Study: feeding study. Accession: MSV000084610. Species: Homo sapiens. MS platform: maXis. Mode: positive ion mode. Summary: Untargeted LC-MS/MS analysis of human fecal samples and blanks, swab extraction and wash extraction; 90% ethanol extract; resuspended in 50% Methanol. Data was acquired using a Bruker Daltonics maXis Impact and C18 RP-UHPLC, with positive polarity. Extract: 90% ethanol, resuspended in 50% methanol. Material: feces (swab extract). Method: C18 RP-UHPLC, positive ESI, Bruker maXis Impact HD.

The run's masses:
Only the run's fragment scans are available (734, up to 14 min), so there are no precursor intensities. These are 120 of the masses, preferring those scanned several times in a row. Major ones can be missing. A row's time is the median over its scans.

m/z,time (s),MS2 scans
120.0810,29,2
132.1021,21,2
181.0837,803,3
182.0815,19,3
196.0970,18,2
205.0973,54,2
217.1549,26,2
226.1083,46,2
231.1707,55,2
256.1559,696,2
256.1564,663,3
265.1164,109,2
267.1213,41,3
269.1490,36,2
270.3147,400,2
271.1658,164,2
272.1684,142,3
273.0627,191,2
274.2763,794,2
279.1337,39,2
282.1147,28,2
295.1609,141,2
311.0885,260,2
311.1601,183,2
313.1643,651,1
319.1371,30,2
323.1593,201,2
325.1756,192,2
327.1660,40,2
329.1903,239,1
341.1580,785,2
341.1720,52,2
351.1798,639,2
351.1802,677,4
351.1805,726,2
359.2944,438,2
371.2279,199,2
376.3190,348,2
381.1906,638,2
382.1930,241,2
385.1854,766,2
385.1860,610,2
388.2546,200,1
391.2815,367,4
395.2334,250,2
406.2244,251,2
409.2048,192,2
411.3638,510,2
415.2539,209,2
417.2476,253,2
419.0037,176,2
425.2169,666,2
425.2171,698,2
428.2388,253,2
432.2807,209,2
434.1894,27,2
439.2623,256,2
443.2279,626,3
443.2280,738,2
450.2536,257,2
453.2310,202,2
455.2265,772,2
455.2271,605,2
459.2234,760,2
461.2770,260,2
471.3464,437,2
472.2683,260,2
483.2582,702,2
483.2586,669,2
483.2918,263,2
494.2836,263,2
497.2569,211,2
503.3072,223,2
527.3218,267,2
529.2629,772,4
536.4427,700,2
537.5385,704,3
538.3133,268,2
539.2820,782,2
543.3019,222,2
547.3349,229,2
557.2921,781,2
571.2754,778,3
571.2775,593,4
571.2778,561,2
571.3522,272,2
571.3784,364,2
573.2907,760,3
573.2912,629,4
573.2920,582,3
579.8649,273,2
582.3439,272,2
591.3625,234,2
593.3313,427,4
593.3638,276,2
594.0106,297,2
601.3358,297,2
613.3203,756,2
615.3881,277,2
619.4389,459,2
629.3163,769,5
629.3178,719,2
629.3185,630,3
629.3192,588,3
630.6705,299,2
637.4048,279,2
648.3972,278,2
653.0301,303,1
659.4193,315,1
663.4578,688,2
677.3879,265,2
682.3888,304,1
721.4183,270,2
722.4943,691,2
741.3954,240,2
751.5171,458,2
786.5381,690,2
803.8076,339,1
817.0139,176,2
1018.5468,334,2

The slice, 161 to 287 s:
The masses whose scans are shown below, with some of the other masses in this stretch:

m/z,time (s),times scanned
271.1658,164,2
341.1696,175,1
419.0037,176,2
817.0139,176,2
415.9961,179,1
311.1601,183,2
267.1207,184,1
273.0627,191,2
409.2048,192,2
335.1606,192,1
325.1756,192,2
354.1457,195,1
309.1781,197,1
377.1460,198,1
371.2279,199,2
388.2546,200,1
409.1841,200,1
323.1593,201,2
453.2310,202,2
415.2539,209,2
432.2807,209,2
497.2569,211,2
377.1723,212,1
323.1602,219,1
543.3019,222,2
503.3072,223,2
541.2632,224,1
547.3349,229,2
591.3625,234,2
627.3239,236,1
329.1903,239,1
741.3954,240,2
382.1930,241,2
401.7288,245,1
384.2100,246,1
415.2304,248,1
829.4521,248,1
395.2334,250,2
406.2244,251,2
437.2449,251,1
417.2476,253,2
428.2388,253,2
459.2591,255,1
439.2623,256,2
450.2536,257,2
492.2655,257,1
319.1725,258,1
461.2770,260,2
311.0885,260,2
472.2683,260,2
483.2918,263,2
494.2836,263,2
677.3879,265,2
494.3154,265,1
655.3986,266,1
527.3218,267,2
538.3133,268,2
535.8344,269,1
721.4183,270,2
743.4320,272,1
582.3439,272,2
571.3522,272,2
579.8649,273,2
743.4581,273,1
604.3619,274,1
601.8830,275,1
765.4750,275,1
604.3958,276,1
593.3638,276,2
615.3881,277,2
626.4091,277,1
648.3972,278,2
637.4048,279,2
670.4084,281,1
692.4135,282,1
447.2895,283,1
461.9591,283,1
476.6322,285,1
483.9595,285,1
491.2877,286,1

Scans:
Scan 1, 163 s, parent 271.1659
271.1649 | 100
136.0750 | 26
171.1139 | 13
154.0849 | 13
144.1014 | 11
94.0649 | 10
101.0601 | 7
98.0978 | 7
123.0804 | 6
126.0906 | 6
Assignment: Ion C13H23N2O4+, likely [M+H]+ of C13H22N2O4; structure open.
Candidates for C13H22N2O4 [M+H]+, with the chance of each: O=C(O)CCCCN=CCC=NCCCCC(=O)O (in silico): 0.10; none of these: 0.90
Assigned peaks: 94.0649 = C6H8N+ (C7H15NO4 lost); 98.0978 = C6H12N+ (C7H11NO4 lost); 101.0601 = C5H9O2+ (C8H14N2O2 lost); 123.0804 = C8H11O+ (C5H12N2O3 lost); 126.0906 = C7H12NO+ (C6H11NO3 lost); 136.0750 = C8H10NO+ (C5H13NO3 lost); 144.1014 = C7H14NO2+ (C6H9NO2 lost); 154.0849 = C8H12NO2+ (C5H11NO2 lost); 171.1139 = C8H15N2O2+ (C5H8O2 lost); 271.1649 = C13H23N2O4+ precursor

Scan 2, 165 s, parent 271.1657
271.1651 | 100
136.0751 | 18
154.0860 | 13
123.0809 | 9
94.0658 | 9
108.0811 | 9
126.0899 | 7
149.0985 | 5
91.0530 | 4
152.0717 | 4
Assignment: Ion C13H23N2O4+, likely [M+H]+ of C13H22N2O4; structure open.
Candidates for C13H22N2O4 [M+H]+, with the chance of each: O=C(O)CCCCN=CCC=NCCCCC(=O)O (in silico): 0.10; none of these: 0.90
Assigned peaks: 91.0530 = C7H7+ (C6H16N2O4 lost); 94.0658 = C6H8N+ (C7H15NO4 lost); 108.0811 = C7H10N+ (C6H13NO4 lost); 123.0809 = C8H11O+ (C5H12N2O3 lost); 126.0899 = C7H12NO+ (C6H11NO3 lost); 136.0751 = C8H10NO+ (C5H13NO3 lost); 152.0717 = C8H10NO2+ (C5H13NO2 lost); 154.0860 = C8H12NO2+ (C5H11NO2 lost); 271.1651 = C13H23N2O4+ precursor

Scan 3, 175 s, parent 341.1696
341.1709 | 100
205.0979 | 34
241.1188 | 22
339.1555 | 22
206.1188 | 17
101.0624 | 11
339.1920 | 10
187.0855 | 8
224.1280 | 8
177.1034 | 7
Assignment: Ion C16H25N2O6+, likely [M+H]+ of C16H24N2O6; structure open. A better scan would help confirm this.
Assigned peaks: 177.1034 = C10H13N2O+ (C6H12O5 lost); 187.0855 = C11H11N2O+; 205.0979 = C11H13N2O2+ (C5H12O4 lost); 206.1188 = C12H16NO2+ (C4H9NO4 lost); 224.1280 = C12H18NO3+ (C4H7NO3 lost); 241.1188 = C11H17N2O4+ (C5H8O2 lost); 341.1709 = C16H25N2O6+ precursor

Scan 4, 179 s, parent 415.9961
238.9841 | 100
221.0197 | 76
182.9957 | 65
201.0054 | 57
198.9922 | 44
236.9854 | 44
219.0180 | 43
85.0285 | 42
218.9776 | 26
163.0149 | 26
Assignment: Likely metal adduct ion.

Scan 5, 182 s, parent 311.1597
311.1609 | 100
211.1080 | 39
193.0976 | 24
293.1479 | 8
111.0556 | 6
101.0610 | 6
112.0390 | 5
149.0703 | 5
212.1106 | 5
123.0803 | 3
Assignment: Tentative composition C15H23N2O5+.
Candidates for C15H22N2O5 [M+H]+, with the chance of each: 5-[[3-(4-carboxybutoxy)-2-pyridinyl]amino]pentanoic acid, O=C(O)CCCCNc1ncccc1OCCCCC(=O)O: 0.31; O=C(O)CCCCN(CCCCC(=O)O)c1ncccc1O (in silico): 0.03; none of these: 0.66
Assigned peaks: 101.0610 = C5H9O2+; 111.0556 = C5H7N2O+; 112.0390 = C5H6NO2+ (C10H17NO3 lost); 123.0803 = C8H11O+ (C7H12N2O4 lost); 149.0703 = C8H9N2O+ (C7H14O4 lost); 193.0976 = C10H13N2O2+ (C5H10O3 lost); 211.1080 = C10H15N2O3+ (C5H8O2 lost); 293.1479 = C15H21N2O4+ (H2O lost); 311.1609 = C15H23N2O5+ precursor

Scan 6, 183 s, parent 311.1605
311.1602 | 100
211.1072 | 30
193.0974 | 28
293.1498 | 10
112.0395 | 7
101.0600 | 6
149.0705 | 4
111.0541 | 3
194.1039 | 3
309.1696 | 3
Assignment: Tentative composition C15H23N2O5+.
Candidates for C15H22N2O5 [M+H]+, with the chance of each: 5-[[3-(4-carboxybutoxy)-2-pyridinyl]amino]pentanoic acid, O=C(O)CCCCNc1ncccc1OCCCCC(=O)O: 0.31; O=C(O)CCCCN(CCCCC(=O)O)c1ncccc1O (in silico): 0.03; none of these: 0.66
Assigned peaks: 101.0600 = C5H9O2+; 111.0541 = C5H7N2O+; 112.0395 = C5H6NO2+ (C10H17NO3 lost); 149.0705 = C8H9N2O+ (C7H14O4 lost); 193.0974 = C10H13N2O2+ (C5H10O3 lost); 194.1039 = C7H16NO5+ (C8H7N lost); 211.1072 = C10H15N2O3+ (C5H8O2 lost); 293.1498 = C15H21N2O4+ (H2O lost); 311.1602 = C15H23N2O5+ precursor

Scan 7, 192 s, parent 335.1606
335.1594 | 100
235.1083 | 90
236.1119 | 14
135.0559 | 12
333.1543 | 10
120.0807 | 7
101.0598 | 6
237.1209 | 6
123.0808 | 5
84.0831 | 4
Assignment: Tentative composition C17H23N2O5+. Another ion of the same compound would help confirm this.
Assigned peaks: 101.0598 = C5H9O2+; 120.0807 = C8H10N+; 123.0808 = C8H11O+; 135.0559 = C7H7N2O+; 235.1083 = C12H15N2O3+ (C5H8O2 lost)

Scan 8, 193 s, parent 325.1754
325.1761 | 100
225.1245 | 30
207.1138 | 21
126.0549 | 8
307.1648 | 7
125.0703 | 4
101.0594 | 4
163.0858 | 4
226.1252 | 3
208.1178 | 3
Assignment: Ion C16H25N2O5+, likely [M+H]+ of C16H24N2O5; structure open. A better scan would help confirm this.
Assigned peaks: 101.0594 = C5H9O2+; 125.0703 = C6H9N2O+; 126.0549 = C6H8NO2+ (C10H17NO3 lost); 163.0858 = C9H11N2O+ (C7H14O4 lost); 207.1138 = C11H15N2O2+ (C5H10O3 lost); 225.1245 = C11H17N2O3+ (C5H8O2 lost); 307.1648 = C16H23N2O4+ (H2O lost); 325.1761 = C16H25N2O5+ precursor

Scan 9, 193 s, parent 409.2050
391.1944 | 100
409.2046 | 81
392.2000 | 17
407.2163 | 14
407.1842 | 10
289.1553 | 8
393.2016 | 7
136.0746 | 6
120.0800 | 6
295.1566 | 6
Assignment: Ion C19H29N4O6+, likely [M+H]+ of C19H28N4O6; structure open. A better scan would help confirm this.
Assigned peaks: 120.0800 = C8H10N+; 289.1553 = C16H21N2O3+ (C3H8N2O3 lost); 391.1944 = C19H27N4O5+ (H2O lost); 409.2046 = C19H29N4O6+ precursor

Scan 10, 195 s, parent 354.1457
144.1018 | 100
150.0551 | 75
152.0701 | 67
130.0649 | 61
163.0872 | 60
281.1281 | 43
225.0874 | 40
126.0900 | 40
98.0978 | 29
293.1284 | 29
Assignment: Likely metal adduct ion.

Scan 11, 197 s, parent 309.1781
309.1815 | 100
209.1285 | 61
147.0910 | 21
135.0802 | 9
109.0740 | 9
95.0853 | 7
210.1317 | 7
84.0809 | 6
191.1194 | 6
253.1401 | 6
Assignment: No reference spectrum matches. Formula candidates: C16H25N2O4+ 0.26. Low-mass fragments fit 84.0809 C5H10N+.

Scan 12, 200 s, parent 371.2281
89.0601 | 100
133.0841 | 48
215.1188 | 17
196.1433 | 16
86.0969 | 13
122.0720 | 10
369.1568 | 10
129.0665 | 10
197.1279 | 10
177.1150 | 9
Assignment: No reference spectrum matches. No confident formula. Low-mass fragments fit 89.0601 C4H9O2+, 86.0969 C5H12N+. Often a marker: 89.0601 (polyethylene glycol unit); isomers are possible.

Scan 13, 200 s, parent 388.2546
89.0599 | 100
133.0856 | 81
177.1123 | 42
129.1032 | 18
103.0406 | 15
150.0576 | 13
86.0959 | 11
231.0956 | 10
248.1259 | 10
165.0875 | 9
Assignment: [M+NH4]+ of C16H34O9, probably Octaethylene glycol, OCCOCCOCCOCCOCCOCCOCCOCCO. A better scan would help confirm this.
Candidates for C16H34O9 [M+NH4]+, with the chance of each: Octaethylene glycol, OCCOCCOCCOCCOCCOCCOCCOCCO: 0.71; none of these: 0.29
Assigned peaks: 89.0599 = C4H9O2+; 103.0406 = C4H7O3+; 133.0856 = C6H13O3+; 177.1123 = C8H17O4+

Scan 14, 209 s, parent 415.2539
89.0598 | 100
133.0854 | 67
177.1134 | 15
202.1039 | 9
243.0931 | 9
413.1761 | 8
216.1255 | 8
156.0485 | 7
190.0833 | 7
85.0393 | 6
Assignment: [M+H]+ of C18H38O10, probably Nonaethylene glycol, OCCOCCOCCOCCOCCOCCOCCOCCOCCO.
Candidates for C18H38O10 [M+H]+, with the chance of each: Nonaethylene glycol, OCCOCCOCCOCCOCCOCCOCCOCCOCCO: 0.81; none of these: 0.19
Assigned peaks: 89.0598 = C4H9O2+; 133.0854 = C6H13O3+; 177.1134 = C8H17O4+

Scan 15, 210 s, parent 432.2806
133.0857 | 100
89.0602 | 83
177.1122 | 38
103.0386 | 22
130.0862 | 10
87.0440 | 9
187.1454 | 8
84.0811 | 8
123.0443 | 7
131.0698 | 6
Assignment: Elutes with scan 14, and the two masses fit one molecule, C18H38O10, as [M+H]+ there and [M+NH4]+ here. [M+NH4]+ of C18H38O10, probably Nonaethylene glycol, OCCOCCOCCOCCOCCOCCOCCOCCOCCO. Class: Organooxygen compounds.
Candidates for C18H38O10 [M+NH4]+, with the chance of each: Nonaethylene glycol, OCCOCCOCCOCCOCCOCCOCCOCCOCCO: 0.83; none of these: 0.17
Assigned peaks: 87.0440 = C4H7O2+; 89.0602 = C4H9O2+; 103.0386 = C4H7O3+; 123.0443 = C7H7O2+; 131.0698 = C6H11O3+; 133.0857 = C6H13O3+; 177.1122 = C8H17O4+

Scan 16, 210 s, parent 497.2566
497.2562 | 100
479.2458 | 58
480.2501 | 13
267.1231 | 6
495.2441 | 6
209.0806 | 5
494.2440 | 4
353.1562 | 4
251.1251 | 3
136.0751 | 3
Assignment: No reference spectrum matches. Formula candidates: C27H34FN4O4+ 0.11. Precursor loses H2O to 479.2458.

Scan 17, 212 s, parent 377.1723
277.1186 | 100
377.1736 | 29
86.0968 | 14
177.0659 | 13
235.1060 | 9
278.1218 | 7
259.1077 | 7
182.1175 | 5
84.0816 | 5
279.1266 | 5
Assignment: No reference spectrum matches. Formula candidates: C16H29N2O6S+ 0.19. Low-mass fragments fit 86.0968 C5H12N+.

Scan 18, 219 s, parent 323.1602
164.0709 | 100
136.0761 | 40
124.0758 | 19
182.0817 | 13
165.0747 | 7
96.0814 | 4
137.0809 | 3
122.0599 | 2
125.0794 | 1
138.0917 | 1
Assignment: Tentative composition C16H23N2O5+.
Assigned peaks: 124.0758 = C7H10NO+ (C9H13NO4 lost); 136.0761 = C8H10NO+ (C8H13NO4 lost); 164.0709 = C9H10NO2+ (C7H13NO3 lost); 182.0817 = C9H12NO3+ (C7H11NO2 lost)

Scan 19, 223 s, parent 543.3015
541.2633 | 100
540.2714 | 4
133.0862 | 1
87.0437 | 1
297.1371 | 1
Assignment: Composition C24H47O13+; not identified further. A better scan would help confirm this. Some main peaks are unassigned, so the spectrum may be mixed.

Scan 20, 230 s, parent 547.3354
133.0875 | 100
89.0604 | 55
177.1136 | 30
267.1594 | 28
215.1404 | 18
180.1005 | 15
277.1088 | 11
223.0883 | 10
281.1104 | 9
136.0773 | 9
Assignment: [M+H]+ of C24H50O13, probably dodecaethylene glycol, OCCOCCOCCOCCOCCOCCOCCOCCOCCOCCOCCOCCO. Class: Organooxygen compounds.
Candidates for C24H50O13 [M+H]+, with the chance of each: dodecaethylene glycol, OCCOCCOCCOCCOCCOCCOCCOCCOCCOCCOCCOCCO: 0.81; none of these: 0.19
Assigned peaks: 89.0604 = C4H9O2+; 133.0875 = C6H13O3+; 177.1136 = C8H17O4+; 267.1594 = C15H23O4+; 277.1088 = C15H17O5+

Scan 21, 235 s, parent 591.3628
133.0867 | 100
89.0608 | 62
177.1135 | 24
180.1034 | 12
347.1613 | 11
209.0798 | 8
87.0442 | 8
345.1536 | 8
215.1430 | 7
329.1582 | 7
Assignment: [M+H]+ of C26H54O14, probably HO-PEG13-OH, OCCOCCOCCOCCOCCOCCOCCOCCOCCOCCOCCOCCOCCO. Class: Organooxygen compounds.
Candidates for C26H54O14 [M+H]+, with the chance of each: HO-PEG13-OH, OCCOCCOCCOCCOCCOCCOCCOCCOCCOCCOCCOCCOCCO: 0.78; none of these: 0.22
Assigned peaks: 87.0442 = C4H7O2+; 89.0608 = C4H9O2+; 133.0867 = C6H13O3+; 177.1135 = C8H17O4+; 209.0798 = C11H13O4+; 215.1430 = C15H19O+

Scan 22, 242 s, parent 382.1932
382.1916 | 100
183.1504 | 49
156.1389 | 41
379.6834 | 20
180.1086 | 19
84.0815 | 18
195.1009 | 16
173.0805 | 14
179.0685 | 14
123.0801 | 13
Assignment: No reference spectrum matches. No confident formula. Low-mass fragments fit 84.0815 C5H10N+. Often a marker: 84.0815 (lysine or pipecolate immonium); isomers are possible.

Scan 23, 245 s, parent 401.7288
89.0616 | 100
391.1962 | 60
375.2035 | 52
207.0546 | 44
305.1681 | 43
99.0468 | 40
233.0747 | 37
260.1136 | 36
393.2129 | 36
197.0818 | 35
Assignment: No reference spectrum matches. No confident formula. Low-mass fragments fit 89.0616 C4H9O2+. Often a marker: 89.0616 (polyethylene glycol unit); isomers are possible.

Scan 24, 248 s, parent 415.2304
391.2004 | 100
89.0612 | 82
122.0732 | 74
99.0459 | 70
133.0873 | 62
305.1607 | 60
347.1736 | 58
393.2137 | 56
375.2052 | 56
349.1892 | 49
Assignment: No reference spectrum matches. No confident formula. Low-mass fragments fit 99.0459 C5H7O2+, 89.0612 C4H9O2+. Often a marker: 89.0612 (polyethylene glycol unit); isomers are possible.

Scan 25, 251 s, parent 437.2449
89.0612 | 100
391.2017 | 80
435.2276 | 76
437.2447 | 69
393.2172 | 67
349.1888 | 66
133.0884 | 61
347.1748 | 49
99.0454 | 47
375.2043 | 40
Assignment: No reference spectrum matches. No confident formula. Precursor loses C2H6O to 391.2017. Low-mass fragments fit 89.0612 C4H9O2+. Often a marker: 89.0612 (polyethylene glycol unit); isomers are possible.

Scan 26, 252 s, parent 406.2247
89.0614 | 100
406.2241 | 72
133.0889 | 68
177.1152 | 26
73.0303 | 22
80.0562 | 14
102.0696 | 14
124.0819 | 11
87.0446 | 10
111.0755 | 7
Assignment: Tentative composition C22H32NO6+. The call may need more than this one scan.
Assigned peaks: 73.0303 = C3H5O2+; 87.0446 = C4H7O2+; 406.2241 = C22H32NO6+ precursor

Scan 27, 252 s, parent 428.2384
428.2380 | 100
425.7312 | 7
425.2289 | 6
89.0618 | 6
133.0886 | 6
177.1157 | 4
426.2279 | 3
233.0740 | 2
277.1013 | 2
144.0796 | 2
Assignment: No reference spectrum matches. No confident formula. Low-mass fragments fit 89.0618 C4H9O2+. Often a marker: 89.0618 (polyethylene glycol unit); isomers are possible.

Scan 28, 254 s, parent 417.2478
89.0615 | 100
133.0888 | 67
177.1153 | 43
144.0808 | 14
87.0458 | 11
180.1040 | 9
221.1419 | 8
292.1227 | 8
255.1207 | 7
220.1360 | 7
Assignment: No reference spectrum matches. No confident formula. Low-mass fragments fit 89.0615 C4H9O2+, 87.0458 C4H7O2+. Often a marker: 89.0615 (polyethylene glycol unit); isomers are possible.

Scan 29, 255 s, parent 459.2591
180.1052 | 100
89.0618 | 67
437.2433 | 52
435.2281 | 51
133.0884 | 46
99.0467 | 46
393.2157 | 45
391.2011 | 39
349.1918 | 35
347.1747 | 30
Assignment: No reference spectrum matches. No confident formula. Low-mass fragments fit 89.0618 C4H9O2+. Often a marker: 89.0618 (polyethylene glycol unit); isomers are possible.

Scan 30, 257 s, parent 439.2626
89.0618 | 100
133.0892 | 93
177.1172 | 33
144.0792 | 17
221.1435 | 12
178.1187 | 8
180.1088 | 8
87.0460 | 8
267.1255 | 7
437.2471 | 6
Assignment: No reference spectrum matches. No confident formula. Low-mass fragments fit 89.0618 C4H9O2+, 87.0460 C4H7O2+. Often a marker: 89.0618 (polyethylene glycol unit); isomers are possible.

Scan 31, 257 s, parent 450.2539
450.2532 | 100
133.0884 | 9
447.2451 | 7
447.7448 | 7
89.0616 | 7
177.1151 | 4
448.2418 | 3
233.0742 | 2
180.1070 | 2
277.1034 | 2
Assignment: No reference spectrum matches. No confident formula. Low-mass fragments fit 89.0616 C4H9O2+. Often a marker: 89.0616 (polyethylene glycol unit); isomers are possible.

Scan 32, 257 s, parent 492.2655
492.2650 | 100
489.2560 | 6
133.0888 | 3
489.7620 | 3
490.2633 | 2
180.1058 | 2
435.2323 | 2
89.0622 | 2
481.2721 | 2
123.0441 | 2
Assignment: Tentative composition C23H39N3NaO7+. Another ion of the same compound would help confirm this.
Assigned peaks: 123.0441 = C7H7O2+; 435.2323 = C22H36NaO7+ (CH3N3 lost)

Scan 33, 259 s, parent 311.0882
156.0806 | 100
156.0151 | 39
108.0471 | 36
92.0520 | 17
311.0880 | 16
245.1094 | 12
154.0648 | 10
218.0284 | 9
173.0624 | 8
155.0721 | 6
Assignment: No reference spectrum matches. Formula candidates: C14H19N2O2S2+ 0.30.

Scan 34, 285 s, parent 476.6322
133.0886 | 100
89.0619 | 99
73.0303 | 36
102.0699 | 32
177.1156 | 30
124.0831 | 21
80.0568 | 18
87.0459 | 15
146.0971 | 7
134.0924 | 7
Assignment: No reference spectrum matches. No confident formula. Low-mass fragments fit 87.0459 C4H7O2+, 73.0303 C3H5O2+.

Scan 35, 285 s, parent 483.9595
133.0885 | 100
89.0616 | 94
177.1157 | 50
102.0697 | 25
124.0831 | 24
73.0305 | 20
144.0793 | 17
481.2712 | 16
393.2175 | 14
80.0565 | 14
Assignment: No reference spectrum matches. No confident formula. Low-mass fragments fit 89.0616 C4H9O2+. Often a marker: 89.0616 (polyethylene glycol unit); isomers are possible.

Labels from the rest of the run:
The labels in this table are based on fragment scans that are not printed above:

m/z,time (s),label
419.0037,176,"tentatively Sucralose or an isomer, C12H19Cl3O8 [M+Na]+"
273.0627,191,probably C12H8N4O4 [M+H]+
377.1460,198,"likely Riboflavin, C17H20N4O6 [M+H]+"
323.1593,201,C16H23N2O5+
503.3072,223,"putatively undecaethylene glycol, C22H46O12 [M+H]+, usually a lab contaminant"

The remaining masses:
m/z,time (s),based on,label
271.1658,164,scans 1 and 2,probably C13H22N2O4 [M+H]+
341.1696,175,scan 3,probably C16H24N2O6 [M+H]+
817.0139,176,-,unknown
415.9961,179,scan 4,probably a metal adduct ion
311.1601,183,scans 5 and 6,tentatively C15H23N2O5+
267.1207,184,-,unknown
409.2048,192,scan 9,probably C19H28N4O6 [M+H]+
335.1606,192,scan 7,tentatively C17H23N2O5+
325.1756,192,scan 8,probably C16H24N2O5 [M+H]+
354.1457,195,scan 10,probably a metal adduct ion
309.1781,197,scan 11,unknown
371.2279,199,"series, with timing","probably [M+H]+ of the molecule that gives 388.2546 (likely Octaethylene glycol), usually a lab contaminant"
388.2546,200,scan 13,"likely Octaethylene glycol, C16H34O9 [M+NH4]+, usually a lab contaminant"
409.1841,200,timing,"probably [M+K]+ of the molecule that gives 388.2546 (likely Octaethylene glycol), usually a lab contaminant"
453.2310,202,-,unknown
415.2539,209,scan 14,"likely Nonaethylene glycol, C18H38O10 [M+H]+, usually a lab contaminant"
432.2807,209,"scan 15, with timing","probably [M+NH4]+ of the molecule that gives 415.2539 (likely Nonaethylene glycol), usually a lab contaminant"
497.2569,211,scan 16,unknown
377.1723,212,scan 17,unknown
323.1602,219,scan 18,tentatively C16H23N2O5+
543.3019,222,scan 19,probably C24H47O13+ (the spectrum may be mixed)
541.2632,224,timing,"probably [M+K]+ of the molecule that gives 503.3072 (putatively undecaethylene glycol), usually a lab contaminant"
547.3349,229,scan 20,"likely dodecaethylene glycol, C24H50O13 [M+H]+, usually a lab contaminant"
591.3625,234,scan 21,"likely HO-PEG13-OH, C26H54O14 [M+H]+, usually a lab contaminant"
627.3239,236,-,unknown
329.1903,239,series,"likely an ethoxylated polymer, in a series with steps of C2H4O"
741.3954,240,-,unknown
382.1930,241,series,"likely an ethoxylated polymer, in a series with steps of C2H4O"
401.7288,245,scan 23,unknown
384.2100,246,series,"likely an ethoxylated polymer, in a series with steps of C2H4O"
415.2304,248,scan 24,unknown
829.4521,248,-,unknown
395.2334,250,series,"likely an ethoxylated polymer, in a series with steps of C2H4O"
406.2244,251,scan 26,"tentatively C22H32NO6+, in a PEG-type series, so probably a contaminant"
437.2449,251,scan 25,unknown
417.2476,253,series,"likely an ethoxylated polymer, in a series with steps of C2H4O"
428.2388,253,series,"likely an ethoxylated polymer, in a series with steps of C2H4O"
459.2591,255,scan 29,unknown
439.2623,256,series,"likely an ethoxylated polymer, in a series with steps of C2H4O"
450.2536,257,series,"likely an ethoxylated polymer, in a series with steps of C2H4O"
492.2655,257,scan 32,tentatively C23H39N3NaO7+
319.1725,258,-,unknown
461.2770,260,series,"likely an ethoxylated polymer, in a series with steps of C2H4O"
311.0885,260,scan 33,unknown
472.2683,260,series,"likely an ethoxylated polymer, in a series with steps of C2H4O"
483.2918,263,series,"likely an ethoxylated polymer, in a series with steps of C2H4O"
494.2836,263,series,"likely an ethoxylated polymer, in a series with steps of C2H4O"
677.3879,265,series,"likely an ethoxylated polymer, in a series with steps of C2H4O"
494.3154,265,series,"likely an ethoxylated polymer, in a series with steps of C2H4O"
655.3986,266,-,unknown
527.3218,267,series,"likely an ethoxylated polymer, in a series with steps of C2H4O"
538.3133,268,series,"likely an ethoxylated polymer, in a series with steps of C2H4O"
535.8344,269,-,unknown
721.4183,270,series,"likely an ethoxylated polymer, in a series with steps of C2H4O"
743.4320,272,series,"likely an ethoxylated polymer, in a series with steps of C2H4O"
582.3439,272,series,"likely an ethoxylated polymer, in a series with steps of C2H4O"
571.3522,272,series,"likely an ethoxylated polymer, in a series with steps of C2H4O"
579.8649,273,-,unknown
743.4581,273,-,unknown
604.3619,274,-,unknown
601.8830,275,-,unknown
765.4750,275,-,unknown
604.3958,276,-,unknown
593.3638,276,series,"likely an ethoxylated polymer, in a series with steps of C2H4O"
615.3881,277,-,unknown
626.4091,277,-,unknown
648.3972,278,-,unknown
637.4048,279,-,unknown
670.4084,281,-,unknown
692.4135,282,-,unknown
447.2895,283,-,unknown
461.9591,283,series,"likely an ethoxylated polymer, in a series with steps of C2H4O"
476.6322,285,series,"likely an ethoxylated polymer, in a series with steps of C2H4O"
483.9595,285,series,"likely an ethoxylated polymer, in a series with steps of C2H4O"
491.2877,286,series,"likely an ethoxylated polymer, in a series with steps of C2H4O"

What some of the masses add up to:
- At 200 s, 3 masses probably come from one molecule, likely Octaethylene glycol (C16H34O9), usually a lab contaminant: 388.2546 [M+NH4]+, 371.2279 [M+H]+ and 409.1841 [M+K]+.
- At 209 s, 2 masses probably come from one molecule, likely Nonaethylene glycol (C18H38O10), usually a lab contaminant: 415.2539 [M+H]+ and 432.2807 [M+NH4]+.
- At 223 s, 2 masses probably come from one molecule, putatively undecaethylene glycol (C22H46O12), usually a lab contaminant: 503.3072 [M+H]+ and 541.2632 [M+K]+.